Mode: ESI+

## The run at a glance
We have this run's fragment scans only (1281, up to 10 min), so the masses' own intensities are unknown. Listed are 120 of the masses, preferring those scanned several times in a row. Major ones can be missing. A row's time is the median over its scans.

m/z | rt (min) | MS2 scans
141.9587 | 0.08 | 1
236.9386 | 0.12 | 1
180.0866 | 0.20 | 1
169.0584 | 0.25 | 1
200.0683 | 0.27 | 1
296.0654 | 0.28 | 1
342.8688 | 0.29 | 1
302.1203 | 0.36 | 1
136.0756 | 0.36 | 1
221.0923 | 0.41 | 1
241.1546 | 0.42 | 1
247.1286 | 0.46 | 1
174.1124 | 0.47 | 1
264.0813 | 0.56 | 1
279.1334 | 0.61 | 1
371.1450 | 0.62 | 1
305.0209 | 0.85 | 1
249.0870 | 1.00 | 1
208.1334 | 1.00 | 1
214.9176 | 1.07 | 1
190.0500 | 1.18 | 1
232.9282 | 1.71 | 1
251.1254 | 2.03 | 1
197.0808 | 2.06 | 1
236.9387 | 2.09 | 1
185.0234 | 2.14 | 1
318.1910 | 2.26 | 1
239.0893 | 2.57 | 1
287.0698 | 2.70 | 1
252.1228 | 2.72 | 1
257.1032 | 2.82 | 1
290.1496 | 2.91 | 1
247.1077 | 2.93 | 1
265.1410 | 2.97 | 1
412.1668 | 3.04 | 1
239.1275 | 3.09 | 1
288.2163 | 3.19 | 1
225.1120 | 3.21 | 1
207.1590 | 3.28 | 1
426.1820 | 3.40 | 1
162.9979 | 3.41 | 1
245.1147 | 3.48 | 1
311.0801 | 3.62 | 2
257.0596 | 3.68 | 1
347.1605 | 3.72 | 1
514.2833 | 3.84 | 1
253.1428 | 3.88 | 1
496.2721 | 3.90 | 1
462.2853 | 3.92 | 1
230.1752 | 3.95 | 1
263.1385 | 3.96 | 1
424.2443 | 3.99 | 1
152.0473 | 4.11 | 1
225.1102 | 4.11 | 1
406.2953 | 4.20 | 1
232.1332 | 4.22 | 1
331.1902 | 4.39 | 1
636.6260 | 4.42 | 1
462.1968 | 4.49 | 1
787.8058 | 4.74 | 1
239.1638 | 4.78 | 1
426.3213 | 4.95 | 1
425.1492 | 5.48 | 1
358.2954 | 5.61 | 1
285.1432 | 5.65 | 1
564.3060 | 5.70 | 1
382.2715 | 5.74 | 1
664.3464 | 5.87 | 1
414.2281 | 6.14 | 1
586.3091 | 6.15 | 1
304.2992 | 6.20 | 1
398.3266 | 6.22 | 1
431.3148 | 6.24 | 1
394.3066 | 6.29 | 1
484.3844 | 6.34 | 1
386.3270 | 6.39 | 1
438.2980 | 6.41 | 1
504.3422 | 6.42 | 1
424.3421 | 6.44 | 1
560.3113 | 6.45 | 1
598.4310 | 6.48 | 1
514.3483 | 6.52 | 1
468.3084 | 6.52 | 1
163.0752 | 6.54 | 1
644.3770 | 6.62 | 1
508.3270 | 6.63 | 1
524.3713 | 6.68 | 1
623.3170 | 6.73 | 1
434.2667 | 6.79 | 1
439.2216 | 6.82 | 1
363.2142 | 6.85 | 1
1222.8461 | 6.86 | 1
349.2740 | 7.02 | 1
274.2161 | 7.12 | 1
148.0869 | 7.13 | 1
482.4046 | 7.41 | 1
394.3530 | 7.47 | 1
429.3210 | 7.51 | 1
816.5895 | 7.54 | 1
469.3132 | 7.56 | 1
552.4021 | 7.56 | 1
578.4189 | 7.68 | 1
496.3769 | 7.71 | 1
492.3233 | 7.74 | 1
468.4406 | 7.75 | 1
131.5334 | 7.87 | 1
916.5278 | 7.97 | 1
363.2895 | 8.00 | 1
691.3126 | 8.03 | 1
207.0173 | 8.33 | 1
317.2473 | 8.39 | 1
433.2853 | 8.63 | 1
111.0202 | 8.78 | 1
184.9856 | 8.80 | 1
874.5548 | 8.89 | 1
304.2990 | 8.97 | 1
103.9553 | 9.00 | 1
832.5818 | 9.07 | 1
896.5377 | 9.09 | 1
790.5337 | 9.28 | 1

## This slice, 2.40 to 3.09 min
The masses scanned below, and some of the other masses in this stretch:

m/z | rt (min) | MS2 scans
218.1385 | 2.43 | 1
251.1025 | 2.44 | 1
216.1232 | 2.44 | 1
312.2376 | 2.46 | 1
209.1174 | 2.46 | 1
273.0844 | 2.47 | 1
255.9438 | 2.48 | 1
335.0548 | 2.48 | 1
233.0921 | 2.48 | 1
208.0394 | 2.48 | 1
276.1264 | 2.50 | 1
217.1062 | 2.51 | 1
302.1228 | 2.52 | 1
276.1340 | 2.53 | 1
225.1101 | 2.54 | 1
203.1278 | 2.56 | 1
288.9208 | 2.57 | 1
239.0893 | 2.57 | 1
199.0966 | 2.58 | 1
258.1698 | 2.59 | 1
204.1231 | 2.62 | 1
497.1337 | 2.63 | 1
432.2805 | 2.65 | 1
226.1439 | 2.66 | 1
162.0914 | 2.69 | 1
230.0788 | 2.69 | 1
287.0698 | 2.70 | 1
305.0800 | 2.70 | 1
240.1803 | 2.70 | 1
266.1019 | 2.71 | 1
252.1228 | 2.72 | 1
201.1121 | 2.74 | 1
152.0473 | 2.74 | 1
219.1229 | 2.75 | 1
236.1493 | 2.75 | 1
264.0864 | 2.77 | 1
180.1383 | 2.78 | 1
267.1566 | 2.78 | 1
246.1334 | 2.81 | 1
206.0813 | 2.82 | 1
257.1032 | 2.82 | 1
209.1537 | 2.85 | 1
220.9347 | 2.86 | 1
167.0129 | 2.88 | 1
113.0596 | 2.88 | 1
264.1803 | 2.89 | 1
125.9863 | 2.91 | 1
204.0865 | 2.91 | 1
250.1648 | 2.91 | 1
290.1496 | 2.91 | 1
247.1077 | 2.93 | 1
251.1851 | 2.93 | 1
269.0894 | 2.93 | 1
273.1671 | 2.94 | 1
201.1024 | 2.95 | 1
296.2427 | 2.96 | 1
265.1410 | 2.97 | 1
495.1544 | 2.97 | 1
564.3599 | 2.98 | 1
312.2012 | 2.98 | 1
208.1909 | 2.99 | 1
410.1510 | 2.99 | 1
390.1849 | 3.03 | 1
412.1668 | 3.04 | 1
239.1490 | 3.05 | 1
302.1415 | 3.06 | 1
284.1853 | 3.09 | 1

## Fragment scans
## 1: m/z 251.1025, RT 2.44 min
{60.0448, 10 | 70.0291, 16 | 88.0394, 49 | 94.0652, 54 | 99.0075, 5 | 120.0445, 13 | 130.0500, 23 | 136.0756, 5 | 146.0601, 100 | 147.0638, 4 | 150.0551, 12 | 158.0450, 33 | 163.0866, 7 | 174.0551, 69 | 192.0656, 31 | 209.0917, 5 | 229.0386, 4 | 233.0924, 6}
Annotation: Level 2: C12H14N2O4 | [M+H]+ | CC(=O)NC(CC(=O)c1ccccc1N)C(=O)O.
Fragment ions: 233.0924: C12H13N2O3+ (H2O lost); 209.0917: C10H13N2O3+ (C2H2O lost); 192.0656: C10H10NO3+ from *C(CC(=O)c1ccccc1N)C(=O)O; 174.0551: C10H8NO2+ (C2H7NO2 lost); 163.0866: C9H11N2O+ (C3H4O3 lost); 158.0450: C6H8NO4+ from *C(=O)CC(NC(C)=O)C(=O)O; 150.0551: C8H8NO2+ (C4H7NO2 lost); 146.0601: C9H8NO+ (C3H7NO3 lost); 136.0756: C8H10NO+ from *CC(=O)c1ccccc1N; 130.0500: C5H8NO3+ from *CC(NC(C)=O)C(=O)O; 120.0445: C7H6NO+ from *C(=O)c1ccccc1N; 99.0075: C4H3O3+ (C8H12N2O lost); 94.0652: C6H8N+ from *c1ccccc1N; 88.0394: C3H6NO2+ (C9H9NO2 lost); 70.0291: C3H4NO+ (C9H11NO3 lost); 60.0448: C2H6NO+ (C10H9NO3 lost)

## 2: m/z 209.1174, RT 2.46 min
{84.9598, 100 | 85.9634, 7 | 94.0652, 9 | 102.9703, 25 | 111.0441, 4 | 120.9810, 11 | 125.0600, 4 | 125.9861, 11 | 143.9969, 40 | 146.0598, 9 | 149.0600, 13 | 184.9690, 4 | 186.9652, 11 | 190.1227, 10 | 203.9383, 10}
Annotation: The ion is C12H17O3+. This scan alone may not settle the call. Much of the strong signal is not assigned to this ion.

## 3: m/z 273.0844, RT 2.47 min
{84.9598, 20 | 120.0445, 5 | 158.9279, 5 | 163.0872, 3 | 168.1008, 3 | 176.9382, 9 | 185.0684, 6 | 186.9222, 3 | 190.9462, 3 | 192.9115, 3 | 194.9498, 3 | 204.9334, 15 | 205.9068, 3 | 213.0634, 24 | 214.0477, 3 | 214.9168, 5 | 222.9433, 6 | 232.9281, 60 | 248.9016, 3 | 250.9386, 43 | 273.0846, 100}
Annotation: Elutes with scan 1, and the two masses fit one molecule, C12H14N2O4, as [M+H]+ there and [M+Na]+ here. So this ion is probably C12H14N2NaO4+.

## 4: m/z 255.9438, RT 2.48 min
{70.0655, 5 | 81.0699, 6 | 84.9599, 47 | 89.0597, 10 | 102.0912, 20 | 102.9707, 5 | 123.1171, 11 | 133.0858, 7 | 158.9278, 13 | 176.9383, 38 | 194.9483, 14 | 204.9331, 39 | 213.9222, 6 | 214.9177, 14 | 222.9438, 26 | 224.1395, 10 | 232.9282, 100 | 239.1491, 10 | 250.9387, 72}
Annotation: Likely inorganic or metal-containing ion.

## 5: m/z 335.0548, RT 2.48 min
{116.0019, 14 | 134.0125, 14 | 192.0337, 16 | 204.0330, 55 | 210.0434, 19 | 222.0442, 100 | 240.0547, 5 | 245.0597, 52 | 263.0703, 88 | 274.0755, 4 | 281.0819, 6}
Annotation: Reads as calcium adduct ion (CaC13H15N2O6+).

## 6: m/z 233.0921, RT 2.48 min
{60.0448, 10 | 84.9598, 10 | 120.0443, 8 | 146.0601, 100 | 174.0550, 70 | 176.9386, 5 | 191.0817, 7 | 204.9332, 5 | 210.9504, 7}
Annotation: Appears at about the same time as scan 1, and together they fit one molecule, C12H14N2O4, as [M+H]+ there and [M+H-H2O]+ here. That would make the ion C12H13N2O3+.
Fragment ions: 191.0817: C10H11N2O2+ (C2H2O lost); 174.0550: C10H8NO2+ (C2H5NO lost); 146.0601: C9H8NO+ (C3H5NO2 lost); 120.0443: C7H6NO+ (C5H7NO2 lost); 60.0448: C2H6NO+ (C10H7NO2 lost)
Chance of each structure: 0.16 CC(=O)NC1CC(=O)c2ccccc2NC1=O as [M+H]+ (in silico); 0.05 CC(=O)NC(=O)Cc1c[nH]c2ccc(O)cc12 as [M+H]+ (in silico); 0.04 2-acetamido-4-(2-aminophenyl)-4-oxobutanoic acid, CC(=O)NC(CC(=O)c1ccccc1N)C(=O)O as [M+H-H2O]+; 0.75 something else

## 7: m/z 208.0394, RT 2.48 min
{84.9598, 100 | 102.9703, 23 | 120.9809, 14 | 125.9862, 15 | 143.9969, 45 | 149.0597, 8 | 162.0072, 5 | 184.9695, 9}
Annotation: Reads as calcium adduct ion (CaC7H10N3O2+).

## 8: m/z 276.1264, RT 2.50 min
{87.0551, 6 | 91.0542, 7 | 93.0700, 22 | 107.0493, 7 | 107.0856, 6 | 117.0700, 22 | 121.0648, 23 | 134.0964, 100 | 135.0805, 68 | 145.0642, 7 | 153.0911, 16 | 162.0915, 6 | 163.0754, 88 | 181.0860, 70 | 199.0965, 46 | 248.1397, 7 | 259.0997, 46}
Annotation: Precursor loses NH3 to 259.0997. Candidate ion formulas, none certain: C12H22NO4S+ 0.79. If C12H22NO4S+: fragment formulas: 259.0997 C12H19O4S+, 199.0965 C10H15O4+, 181.0860 C10H13O3+, 163.0754 C10H11O2+, 162.0915 C10H12NO+, 153.0911 C9H13O2+, 145.0642 C10H9O+, 135.0805 C9H11O+, 121.0648 C8H9O+, 117.0700 C9H9+, 107.0856 C8H11+, 107.0493 C7H7O+, 93.0700 C7H9+, 91.0542 C7H7+. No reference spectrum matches.

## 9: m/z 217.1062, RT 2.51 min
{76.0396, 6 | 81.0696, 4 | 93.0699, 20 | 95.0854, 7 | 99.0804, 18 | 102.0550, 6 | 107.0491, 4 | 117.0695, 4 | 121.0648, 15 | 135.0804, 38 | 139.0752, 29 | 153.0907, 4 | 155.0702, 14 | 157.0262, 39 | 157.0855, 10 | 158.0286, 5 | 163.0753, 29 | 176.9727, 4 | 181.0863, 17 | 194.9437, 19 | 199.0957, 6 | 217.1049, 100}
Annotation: Precursor loses H2O to 199.0957, 2 H2O to 181.0863, 3 H2O to 163.0753, C2H4O2 to 157.0855. Fragments with one fitting formula: 155.0702 C8H11O3+, 117.0695 C9H9+, 99.0804 C6H11O+, 95.0854 C7H11+, 93.0699 C7H9+, 81.0696 C6H9+. Formula: undetermined. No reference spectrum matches.

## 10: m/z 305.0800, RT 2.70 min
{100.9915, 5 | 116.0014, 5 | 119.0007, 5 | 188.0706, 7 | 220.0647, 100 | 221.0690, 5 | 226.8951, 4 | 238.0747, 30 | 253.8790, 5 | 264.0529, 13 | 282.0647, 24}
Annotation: Candidate ion formulas, none certain: C14H14ClN4O2+ 0.80. If right, neutral C14H13ClN4O2, [M+H]+. If C14H14ClN4O2+: fragments: 264.0529 C12H11ClN3O2+, 238.0747 C11H13ClN3O+, 188.0706 C11H10NO2+, 119.0007 C3H4ClN2O+, 116.0014 C3H3ClN3+. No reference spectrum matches.

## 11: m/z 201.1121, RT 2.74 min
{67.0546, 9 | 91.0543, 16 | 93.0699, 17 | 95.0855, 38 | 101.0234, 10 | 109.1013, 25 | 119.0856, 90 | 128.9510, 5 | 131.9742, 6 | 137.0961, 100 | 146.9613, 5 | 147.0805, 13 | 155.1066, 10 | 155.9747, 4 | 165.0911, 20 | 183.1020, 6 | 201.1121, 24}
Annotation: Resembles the [M+H]+ spectrum of Hydroxysebacic acid (O=C(O)CCCCCCC(O)CC(=O)O, m/z 219.1227); the precursor differs by -H2O. Ion formula C10H17O4+. Suggests water lost: an anhydro form, or an in-source dehydration ion of the same compound. Treat the relationship as a lead only.
Fragment ions: 201.1121: C10H17O4+ precursor; 183.1020: C10H15O3+ (H2O lost); 165.0911: C10H13O2+ (2 H2O lost); 155.1066: C9H15O2+ (CH2O2 lost); 147.0805: C10H11O+ (3 H2O lost); 137.0961: C9H13O+ (CH2O2 + H2O lost); 119.0856: C9H11+; 109.1013: C8H13+ (C2H4O4 lost); 101.0234: C4H5O3+ (C6H12O lost); 95.0855: C7H11+ (C3H6O4 lost); 93.0699: C7H9+ (C3H8O4 lost); 91.0543: C7H7+; 67.0546: C5H7+ (C5H10O4 lost)

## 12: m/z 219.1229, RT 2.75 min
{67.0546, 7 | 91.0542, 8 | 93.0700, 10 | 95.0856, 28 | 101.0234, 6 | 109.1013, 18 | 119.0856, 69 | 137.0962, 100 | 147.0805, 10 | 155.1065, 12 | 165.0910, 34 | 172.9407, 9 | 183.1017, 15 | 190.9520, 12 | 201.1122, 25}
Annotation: Tentatively 4-hydroxydecanedioic acid, O=C(O)CCCCCC(O)CCC(=O)O or a related isomer (C10H18O5, [M+H]+).
Fragment ions: 201.1122: C10H17O4+ (H2O lost); 183.1017: C10H15O3+ (2 H2O lost); 165.0910: C10H13O2+ (3 H2O lost); 155.1065: C9H15O2+ (CH2O2 + H2O lost); 147.0805: C10H11O+; 137.0962: C9H13O+; 119.0856: C9H11+; 109.1013: C8H13+ (C2H6O5 lost); 101.0234: C4H5O3+ (C6H14O2 lost); 95.0856: C7H11+ (C3H8O5 lost); 93.0700: C7H9+; 91.0542: C7H7+; 67.0546: C5H7+ (C5H12O5 lost)

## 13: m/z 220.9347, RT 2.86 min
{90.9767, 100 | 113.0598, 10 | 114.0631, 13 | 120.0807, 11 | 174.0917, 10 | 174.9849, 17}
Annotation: Formula: undetermined. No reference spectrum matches.

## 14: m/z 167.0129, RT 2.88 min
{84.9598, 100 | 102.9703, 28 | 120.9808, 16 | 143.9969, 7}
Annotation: Likely inorganic or metal-containing ion.

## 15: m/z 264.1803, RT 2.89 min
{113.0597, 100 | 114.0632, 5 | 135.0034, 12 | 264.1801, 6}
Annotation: Likely formula C12H22O5 ([M+NH4]+, ion C12H26NO5+).
Fragment ions: 264.1801: C12H26NO5+ precursor; 113.0597: C6H9O2+
Chance of each structure for C12H22O5 [M+NH4]+: 0.27 2-[2-(2-ethoxyethoxy)ethoxy]ethyl 2-methylprop-2-enoate, C=C(C)C(=O)OCCOCCOCCOCC; 0.73 something else

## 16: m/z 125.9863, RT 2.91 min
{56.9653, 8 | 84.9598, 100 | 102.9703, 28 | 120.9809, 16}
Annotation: Reads as calcium adduct ion (CaC3H4NO2+).

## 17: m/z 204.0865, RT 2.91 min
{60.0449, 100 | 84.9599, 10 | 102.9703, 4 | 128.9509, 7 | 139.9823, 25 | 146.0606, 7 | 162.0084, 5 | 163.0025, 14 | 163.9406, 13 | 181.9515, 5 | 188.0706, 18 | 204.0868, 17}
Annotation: Best ion formula, uncertain: C8H14NO5+. The call may need more than this one scan.
Fragment ions: 204.0868: C8H14NO5+ precursor; 60.0449: C2H6NO+ (C6H8O4 lost)
Chance of each structure: 0.05 CC1=NC2C(O1)OC(CO)C(O)C2O as [M+H]+; 0.04 N-acetylglucosamine, CC(=O)NC1C(O)OC(CO)C(O)C1O as [M+H-H2O]+; 0.03 N-Acetyl-glucopyranosylamine, CC(=O)NC1OC(CO)C(O)C(O)C1O as [M+H-H2O]+; 0.88 something else

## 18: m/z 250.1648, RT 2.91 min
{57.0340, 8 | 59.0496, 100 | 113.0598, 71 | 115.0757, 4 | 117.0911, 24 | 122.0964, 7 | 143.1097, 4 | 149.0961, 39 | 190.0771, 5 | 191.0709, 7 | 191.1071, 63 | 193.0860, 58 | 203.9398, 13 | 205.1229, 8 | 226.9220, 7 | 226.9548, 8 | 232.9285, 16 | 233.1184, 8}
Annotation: Likely formula C11H20O5 ([M+NH4]+, ion C11H24NO5+).
Fragment ions: 149.0961: C10H13O+; 117.0911: C6H13O2+ (C5H11NO3 lost); 115.0757: C6H11O2+ (C5H13NO3 lost); 113.0598: C6H9O2+; 59.0496: C3H7O+ (C8H17NO4 lost); 57.0340: C3H5O+ (C8H19NO4 lost)

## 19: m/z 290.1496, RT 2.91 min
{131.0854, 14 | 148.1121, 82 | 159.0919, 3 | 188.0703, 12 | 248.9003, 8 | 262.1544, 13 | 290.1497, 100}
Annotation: Precursor loses CO to 262.1544. Candidate ion formulas, none certain: C15H20N3O3+ 0.80. If right, neutral C15H19N3O3, [M+H]+. If C15H20N3O3+: fragment formulas: 262.1544 C14H20N3O2+, 188.0703 C11H10NO2+, 159.0919 C10H11N2+, 148.1121 C10H14N+, 131.0854 C10H11+. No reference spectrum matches.

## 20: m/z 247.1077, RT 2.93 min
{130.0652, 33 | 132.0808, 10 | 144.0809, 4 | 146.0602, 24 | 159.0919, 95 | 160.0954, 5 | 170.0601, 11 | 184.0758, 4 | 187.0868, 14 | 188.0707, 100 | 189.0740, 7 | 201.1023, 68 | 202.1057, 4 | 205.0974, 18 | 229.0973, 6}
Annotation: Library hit: N-Acetyltryptophan; C13H14N2O3; [M+H]+; CC(=O)NC(Cc1c[nH]c2ccccc12)C(=O)O.
Fragment ions: 229.0973: C13H13N2O2+ (H2O lost); 205.0974: C11H13N2O2+ (C2H2O lost); 201.1023: C12H13N2O+ (CH2O2 lost); 188.0707: C11H10NO2+ from *C(Cc1c[nH]c2ccccc12)C(=O)O; 187.0868: C11H11N2O+ (C2H4O2 lost); 184.0758: C12H10NO+ (CH5NO2 lost); 170.0601: C11H8NO+ (C2H7NO2 lost); 159.0919: C10H11N2+ tryptophan immonium; 146.0602: C9H8NO+ (C4H7NO2 lost); 144.0809: C10H10N+ (C3H5NO3 lost); 132.0808: C9H10N+ from *Cc1c[nH]c2ccccc12; 130.0652: C9H8N+ indolylmethyl (quinolinium)

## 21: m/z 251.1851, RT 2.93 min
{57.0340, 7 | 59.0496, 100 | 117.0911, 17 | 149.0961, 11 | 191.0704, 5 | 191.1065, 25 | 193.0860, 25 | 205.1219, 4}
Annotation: Tentatively Tetrapropylene glycol, CC(O)COC(C)COC(C)COC(C)CO (C12H26O5, [M+H]+). Likely class: Organooxygen compounds.
Fragment ions: 149.0961: C10H13O+; 117.0911: C6H13O2+ (C6H14O3 lost); 59.0496: C3H7O+ (C9H20O4 lost); 57.0340: C3H5O+
Chance of each structure for C12H26O5 [M+H]+: 0.61 Tetrapropylene glycol, CC(O)COC(C)COC(C)COC(C)CO; 0.05 CC(O)COC(C)COCC(C)OCC(C)O; 0.04 3-[3-[3-(3-hydroxypropoxy)propoxy]propoxy]propan-1-ol, OCCCOCCCOCCCOCCCO; 0.03 1-[2-[2-(2-hydroxypropoxy)propoxy]propoxy]propan-2-ol, CC(O)COCC(C)OCC(C)OCC(C)O; 0.03 CC(O)COCC(C)OC(C)COCC(C)O; 0.24 something else

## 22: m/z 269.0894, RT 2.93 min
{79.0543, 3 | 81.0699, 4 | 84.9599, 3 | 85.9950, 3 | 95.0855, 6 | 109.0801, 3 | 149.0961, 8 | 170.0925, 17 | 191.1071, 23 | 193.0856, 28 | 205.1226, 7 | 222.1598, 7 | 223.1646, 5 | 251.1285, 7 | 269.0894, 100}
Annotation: Appears at about the same time as scan 20, and together they fit one molecule, C13H14N2O3, as [M+H]+ there and [M+Na]+ here. The ion is then C13H14N2NaO3+.

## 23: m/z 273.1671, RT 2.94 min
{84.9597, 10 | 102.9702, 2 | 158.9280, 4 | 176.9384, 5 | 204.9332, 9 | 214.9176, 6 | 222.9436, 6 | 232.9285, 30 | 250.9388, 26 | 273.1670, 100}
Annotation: Comes out with scan 21, and the two masses fit one molecule, C12H26O5, as [M+H]+ there and [M+Na]+ here. That would make the ion C12H26NaO5+.

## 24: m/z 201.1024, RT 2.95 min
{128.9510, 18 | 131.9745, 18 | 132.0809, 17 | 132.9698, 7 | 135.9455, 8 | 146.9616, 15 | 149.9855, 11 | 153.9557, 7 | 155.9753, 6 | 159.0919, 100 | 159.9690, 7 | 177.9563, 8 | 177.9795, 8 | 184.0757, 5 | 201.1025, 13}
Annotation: Best ion formula, uncertain: C12H13N2O+.
Fragment ions: 201.1025: C12H13N2O+ precursor; 184.0757: C12H10NO+ (NH3 lost); 159.0919: C10H11N2+ (C2H2O lost); 132.0809: C9H10N+ (C3H3NO lost)

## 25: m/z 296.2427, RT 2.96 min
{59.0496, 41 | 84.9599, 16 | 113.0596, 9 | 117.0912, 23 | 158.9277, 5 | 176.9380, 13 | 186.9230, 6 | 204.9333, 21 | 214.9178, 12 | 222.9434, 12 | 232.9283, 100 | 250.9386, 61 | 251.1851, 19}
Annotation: Likely formula C14H30O5 ([M+NH4]+, ion C14H34NO5+). Much of the strong signal is not assigned to this ion.

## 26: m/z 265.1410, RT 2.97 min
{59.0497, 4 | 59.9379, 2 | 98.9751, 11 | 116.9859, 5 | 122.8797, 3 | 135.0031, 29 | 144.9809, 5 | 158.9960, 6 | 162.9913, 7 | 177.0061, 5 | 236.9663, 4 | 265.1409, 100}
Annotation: The ion is C13H22NaO4+. Another ion of the same compound would help confirm this.

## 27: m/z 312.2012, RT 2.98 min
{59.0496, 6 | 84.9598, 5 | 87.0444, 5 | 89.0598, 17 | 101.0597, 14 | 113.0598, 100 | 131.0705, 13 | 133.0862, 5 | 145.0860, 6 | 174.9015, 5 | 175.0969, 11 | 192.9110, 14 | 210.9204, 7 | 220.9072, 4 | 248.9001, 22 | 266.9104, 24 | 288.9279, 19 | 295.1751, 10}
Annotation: Best ion formula, uncertain: C13H30NO7+. The call may need more than this one scan.
Fragment ions: 295.1751: C13H27O7+ (NH3 lost); 145.0860: C7H13O3+; 133.0862: C6H13O3+ (C7H17NO4 lost); 131.0705: C6H11O3+; 113.0598: C6H9O2+; 101.0597: C5H9O2+; 89.0598: C4H9O2+; 87.0444: C4H7O2+; 59.0496: C3H7O+

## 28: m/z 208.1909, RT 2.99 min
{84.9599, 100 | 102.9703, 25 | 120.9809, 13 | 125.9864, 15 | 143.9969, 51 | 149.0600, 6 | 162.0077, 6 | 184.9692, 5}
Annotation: Best ion formula, uncertain: C10H26NO3+. The call may need more than this one scan. Much of the strong signal is not assigned to this ion.

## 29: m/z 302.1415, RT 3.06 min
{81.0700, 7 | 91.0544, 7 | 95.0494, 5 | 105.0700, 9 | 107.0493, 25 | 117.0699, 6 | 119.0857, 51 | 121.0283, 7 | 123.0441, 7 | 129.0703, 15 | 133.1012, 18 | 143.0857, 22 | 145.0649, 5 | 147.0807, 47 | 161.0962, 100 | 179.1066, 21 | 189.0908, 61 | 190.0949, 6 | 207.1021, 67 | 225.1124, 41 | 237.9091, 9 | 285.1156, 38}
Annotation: Likely formula C14H20O4S ([M+NH4]+, ion C14H24NO4S+).
Fragment ions: 285.1156: C14H21O4S+ (NH3 lost); 225.1124: C12H17O4+ (C2H7NS lost); 207.1021: C12H15O3+; 189.0908: C12H13O2+; 179.1066: C11H15O2+ (C3H9NO2S lost); 161.0962: C11H13O+; 147.0807: C10H11O+; 145.0649: C10H9O+; 143.0857: C11H11+; 133.1012: C10H13+ (C4H11NO4S lost); 129.0703: C10H9+; 123.0441: C7H7O2+ (C7H17NO2S lost); 121.0283: C7H5O2+; 119.0857: C9H11+ (C5H13NO4S lost); 117.0699: C9H9+; 107.0493: C7H7O+ (C7H17NO3S lost); 105.0700: C8H9+ (C6H15NO4S lost); 95.0494: C6H7O+; 91.0544: C7H7+; 81.0700: C6H9+

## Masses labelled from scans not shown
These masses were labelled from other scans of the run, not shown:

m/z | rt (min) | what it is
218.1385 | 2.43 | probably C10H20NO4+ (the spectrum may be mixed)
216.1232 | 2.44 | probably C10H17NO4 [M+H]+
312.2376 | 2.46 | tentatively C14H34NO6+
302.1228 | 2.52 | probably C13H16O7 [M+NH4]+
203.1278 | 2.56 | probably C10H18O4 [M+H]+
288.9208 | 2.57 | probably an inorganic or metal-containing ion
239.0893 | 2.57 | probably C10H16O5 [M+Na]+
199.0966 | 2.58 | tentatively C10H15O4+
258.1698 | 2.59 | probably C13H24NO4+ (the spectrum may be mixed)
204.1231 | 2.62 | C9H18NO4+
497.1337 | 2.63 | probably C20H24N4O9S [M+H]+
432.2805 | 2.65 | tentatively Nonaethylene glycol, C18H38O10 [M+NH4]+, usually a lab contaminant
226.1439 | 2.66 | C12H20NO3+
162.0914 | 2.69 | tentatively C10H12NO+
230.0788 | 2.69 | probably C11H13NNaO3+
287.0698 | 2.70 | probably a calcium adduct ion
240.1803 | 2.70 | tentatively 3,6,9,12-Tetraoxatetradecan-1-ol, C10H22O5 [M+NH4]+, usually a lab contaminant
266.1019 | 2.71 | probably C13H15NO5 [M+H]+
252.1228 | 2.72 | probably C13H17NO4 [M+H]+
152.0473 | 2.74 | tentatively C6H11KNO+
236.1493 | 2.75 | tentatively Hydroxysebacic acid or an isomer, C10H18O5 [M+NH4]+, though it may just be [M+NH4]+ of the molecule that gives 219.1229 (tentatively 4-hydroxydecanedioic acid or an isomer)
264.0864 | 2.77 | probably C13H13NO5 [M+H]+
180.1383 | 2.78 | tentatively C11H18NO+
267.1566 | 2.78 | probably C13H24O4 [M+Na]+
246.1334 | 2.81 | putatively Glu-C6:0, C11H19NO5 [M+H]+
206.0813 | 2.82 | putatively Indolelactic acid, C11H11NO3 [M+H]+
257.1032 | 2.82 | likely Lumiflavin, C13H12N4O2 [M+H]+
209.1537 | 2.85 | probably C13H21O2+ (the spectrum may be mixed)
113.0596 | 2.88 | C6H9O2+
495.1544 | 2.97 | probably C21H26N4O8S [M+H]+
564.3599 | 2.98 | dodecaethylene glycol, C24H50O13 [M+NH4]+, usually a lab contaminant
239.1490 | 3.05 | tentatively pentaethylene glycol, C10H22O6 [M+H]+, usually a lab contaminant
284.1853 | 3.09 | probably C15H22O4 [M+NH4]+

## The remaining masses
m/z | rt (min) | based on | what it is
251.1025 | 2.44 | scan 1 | putatively CC(=O)NC(CC(=O)c1ccccc1N)C(=O)O, C12H14N2O4 [M+H]+
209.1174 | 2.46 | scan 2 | probably C12H17O3+ (the spectrum may be mixed)
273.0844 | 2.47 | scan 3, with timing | probably [M+Na]+ of the molecule that gives 251.1025 (putatively CC(=O)NC(CC(=O)c1ccccc1N)C(=O)O)
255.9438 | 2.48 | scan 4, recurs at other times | probably an inorganic or metal-containing ion (perhaps background, or a peak's tail)
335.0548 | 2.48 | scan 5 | probably a calcium adduct ion
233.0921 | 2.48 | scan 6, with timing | probably [M+H-H2O]+ of the molecule that gives 251.1025 (putatively CC(=O)NC(CC(=O)c1ccccc1N)C(=O)O)
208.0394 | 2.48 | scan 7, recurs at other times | probably a calcium adduct ion (perhaps background, or a peak's tail)
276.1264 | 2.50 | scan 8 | no label
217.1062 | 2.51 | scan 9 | no label
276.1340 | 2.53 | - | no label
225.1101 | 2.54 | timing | probably [M+Na]+ of the molecule that gives 203.1278 (C10H18O4)
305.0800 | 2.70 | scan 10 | no label
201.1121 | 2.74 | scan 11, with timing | probably [M+H-H2O]+ of the molecule that gives 219.1229 (tentatively 4-hydroxydecanedioic acid or an isomer)
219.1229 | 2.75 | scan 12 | tentatively 4-hydroxydecanedioic acid or an isomer, C10H18O5 [M+H]+
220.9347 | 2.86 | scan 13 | no label
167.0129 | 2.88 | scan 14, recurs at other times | probably an inorganic or metal-containing ion (perhaps background, or a peak's tail)
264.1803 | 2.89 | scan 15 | probably C12H22O5 [M+NH4]+
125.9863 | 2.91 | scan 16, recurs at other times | probably a calcium adduct ion (perhaps background, or a peak's tail)
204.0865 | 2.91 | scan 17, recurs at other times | tentatively C8H14NO5+ (perhaps background, or a peak's tail)
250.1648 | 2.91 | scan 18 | probably C11H20O5 [M+NH4]+
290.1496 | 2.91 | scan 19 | no label
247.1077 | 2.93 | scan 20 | putatively N-Acetyltryptophan, C13H14N2O3 [M+H]+
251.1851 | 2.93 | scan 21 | tentatively Tetrapropylene glycol, C12H26O5 [M+H]+, usually a lab contaminant
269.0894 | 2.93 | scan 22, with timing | probably [M+Na]+ of the molecule that gives 247.1077 (putatively N-Acetyltryptophan)
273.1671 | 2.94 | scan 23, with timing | probably [M+Na]+ of the molecule that gives 251.1851 (tentatively Tetrapropylene glycol), usually a lab contaminant
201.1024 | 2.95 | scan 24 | tentatively C12H13N2O+
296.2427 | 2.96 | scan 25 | probably C14H30O5 [M+NH4]+ (the spectrum may be mixed)
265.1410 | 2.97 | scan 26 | probably C13H22NaO4+
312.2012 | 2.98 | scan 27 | tentatively C13H30NO7+
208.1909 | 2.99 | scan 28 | tentatively C10H26NO3+ (the spectrum may be mixed)
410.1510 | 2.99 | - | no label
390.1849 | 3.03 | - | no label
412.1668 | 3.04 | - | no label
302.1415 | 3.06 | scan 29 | probably C14H20O4S [M+NH4]+

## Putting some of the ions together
- At 2.44 min, 3 masses probably come from one molecule, putatively CC(=O)NC(CC(=O)c1ccccc1N)C(=O)O (C12H14N2O4): 251.1025 [M+H]+, 273.0844 [M+Na]+ and 233.0921 [M+H-H2O]+.
- At 2.56 min, 2 masses probably come from one molecule, C10H18O4: 203.1278 [M+H]+ and 225.1101 [M+Na]+.
- At 2.75 min, 2 masses probably come from one molecule, tentatively 4-hydroxydecanedioic acid or an isomer (C10H18O5): 219.1229 [M+H]+ and 201.1121 [M+H-H2O]+.
- At 2.93 min, 2 masses probably come from one molecule, putatively N-Acetyltryptophan (C13H14N2O3): 247.1077 [M+H]+ and 269.0894 [M+Na]+.
- At 2.93 min, 2 masses probably come from one molecule, tentatively Tetrapropylene glycol (C12H26O5), usually a lab contaminant: 251.1851 [M+H]+ and 273.1671 [M+Na]+.